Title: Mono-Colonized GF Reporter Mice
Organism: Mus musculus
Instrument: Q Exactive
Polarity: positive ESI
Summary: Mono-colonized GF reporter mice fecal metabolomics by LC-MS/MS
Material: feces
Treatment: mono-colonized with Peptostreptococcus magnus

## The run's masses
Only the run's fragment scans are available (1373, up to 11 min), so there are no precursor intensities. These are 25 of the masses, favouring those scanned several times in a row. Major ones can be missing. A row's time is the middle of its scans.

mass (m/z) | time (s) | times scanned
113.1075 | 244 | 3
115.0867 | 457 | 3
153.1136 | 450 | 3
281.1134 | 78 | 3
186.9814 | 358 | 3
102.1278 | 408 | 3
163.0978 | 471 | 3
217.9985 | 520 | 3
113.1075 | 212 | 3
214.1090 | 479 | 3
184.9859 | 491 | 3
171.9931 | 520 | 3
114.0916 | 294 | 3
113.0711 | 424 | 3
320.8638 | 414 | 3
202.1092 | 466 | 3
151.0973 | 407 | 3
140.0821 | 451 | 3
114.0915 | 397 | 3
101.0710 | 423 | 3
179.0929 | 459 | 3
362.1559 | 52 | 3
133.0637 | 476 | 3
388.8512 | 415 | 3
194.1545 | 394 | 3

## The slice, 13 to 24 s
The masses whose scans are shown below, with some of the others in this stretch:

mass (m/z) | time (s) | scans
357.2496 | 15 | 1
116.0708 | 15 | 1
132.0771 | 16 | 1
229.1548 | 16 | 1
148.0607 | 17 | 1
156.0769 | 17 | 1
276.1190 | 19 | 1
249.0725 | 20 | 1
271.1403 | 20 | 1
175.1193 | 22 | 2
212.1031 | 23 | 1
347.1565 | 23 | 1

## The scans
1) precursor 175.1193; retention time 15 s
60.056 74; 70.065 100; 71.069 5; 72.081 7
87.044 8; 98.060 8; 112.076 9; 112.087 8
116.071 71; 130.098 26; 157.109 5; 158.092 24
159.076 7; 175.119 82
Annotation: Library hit: Arginine; C6H14N4O2; [M+H]+; N=C(N)NCCCC(N)C(=O)O. No standard was run, so an isomer is possible.
Peaks:
- 70.065 C4H8N+
- 72.081 C4H10N+
- 112.087 C5H10N3+ (CH5NO2 lost)
- 116.071 C5H10NO2+ (*CCCC(N)C(=O)O)
- 130.098 C5H12N3O+ (CH3NO lost)
- 157.109 C6H13N4O+ (H2O lost)
- 158.092 C6H12N3O2+ (NH3 lost)
- 175.119 precursor

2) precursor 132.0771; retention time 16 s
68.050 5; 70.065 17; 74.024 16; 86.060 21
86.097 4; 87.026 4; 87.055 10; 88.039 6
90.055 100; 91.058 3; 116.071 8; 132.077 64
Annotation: C4H9N3O2, [M+H]+: Creatine or an isomer (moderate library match). CN(CC(=O)O)C(=N)N.
Peaks:
- 87.055 C3H7N2O+ (CH3NO lost)
- 90.055 C3H8NO2+ (CH2N2 lost)
- 132.077 precursor

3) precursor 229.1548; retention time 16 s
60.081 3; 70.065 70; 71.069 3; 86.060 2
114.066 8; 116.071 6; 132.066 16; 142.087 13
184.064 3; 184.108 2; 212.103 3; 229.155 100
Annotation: Ion formula C11H21N2O3+; adduct and structure open. Confidence 0.99.
Possible structures for C11H20N2O3 [M]+ (probability):
- Tmap, CC(C(=O)N1CCCC1C(=O)[O-])[N+](C)(C)C (11%)
- something else (89%)
Peaks:
- 70.065 C4H8N+
- 116.071 C5H10NO2+
- 132.066 C5H10NO3+ (C6H11N lost)
- 142.087 C7H12NO2+ (C4H9NO lost)
- 229.155 precursor

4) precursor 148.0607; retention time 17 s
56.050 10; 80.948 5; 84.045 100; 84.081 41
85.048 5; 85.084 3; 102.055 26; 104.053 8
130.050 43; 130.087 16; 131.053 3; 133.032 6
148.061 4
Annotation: C5H9NO4, seen as [M+H]+; assigned to glutamic acid, NC(CCC(=O)O)C(=O)O. Confidence 0.99.
Possible structures for C5H9NO4 [M+H]+ (probability):
- glutamic acid, NC(CCC(=O)O)C(=O)O (99%)
- something else (1%)
Peaks:
- 56.050 C3H6N+ (C2H4O4 lost)
- 84.045 C4H6NO+ (CH2O2 + H2O lost)
- 102.055 C4H8NO2+ (CH2O2 lost)
- 130.050 C5H8NO3+ (H2O lost)
- 148.061 precursor

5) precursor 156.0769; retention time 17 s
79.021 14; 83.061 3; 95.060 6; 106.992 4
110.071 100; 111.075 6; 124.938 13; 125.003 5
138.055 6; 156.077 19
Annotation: Tentative: histidine (C6H9N3O2, [M+H]+), n1c[nH]c(CC(N)C(=O)O)c1, or a close isomer.
Peaks:
- 83.061 C4H7N2+ (C2H3NO2 lost)
- 95.060 C5H7N2+ (CH3NO2 lost)
- 110.071 C5H8N3+ (CH2O2 lost)
- 156.077 precursor

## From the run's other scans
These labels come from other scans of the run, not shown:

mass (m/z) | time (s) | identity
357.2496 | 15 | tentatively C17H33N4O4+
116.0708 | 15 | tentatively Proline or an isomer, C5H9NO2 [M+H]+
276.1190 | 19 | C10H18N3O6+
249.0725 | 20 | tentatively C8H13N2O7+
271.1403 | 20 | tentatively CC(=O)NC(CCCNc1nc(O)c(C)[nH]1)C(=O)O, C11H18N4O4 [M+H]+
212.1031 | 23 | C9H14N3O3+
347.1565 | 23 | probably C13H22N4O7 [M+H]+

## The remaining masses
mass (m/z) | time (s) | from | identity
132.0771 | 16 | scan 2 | tentatively Creatine or an isomer, C4H9N3O2 [M+H]+
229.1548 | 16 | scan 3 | C11H21N2O3+
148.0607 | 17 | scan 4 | glutamic acid, C5H9NO4 [M+H]+
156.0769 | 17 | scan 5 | tentatively histidine or an isomer, C6H9N3O2 [M+H]+
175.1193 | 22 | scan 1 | putatively Arginine, C6H14N4O2 [M+H]+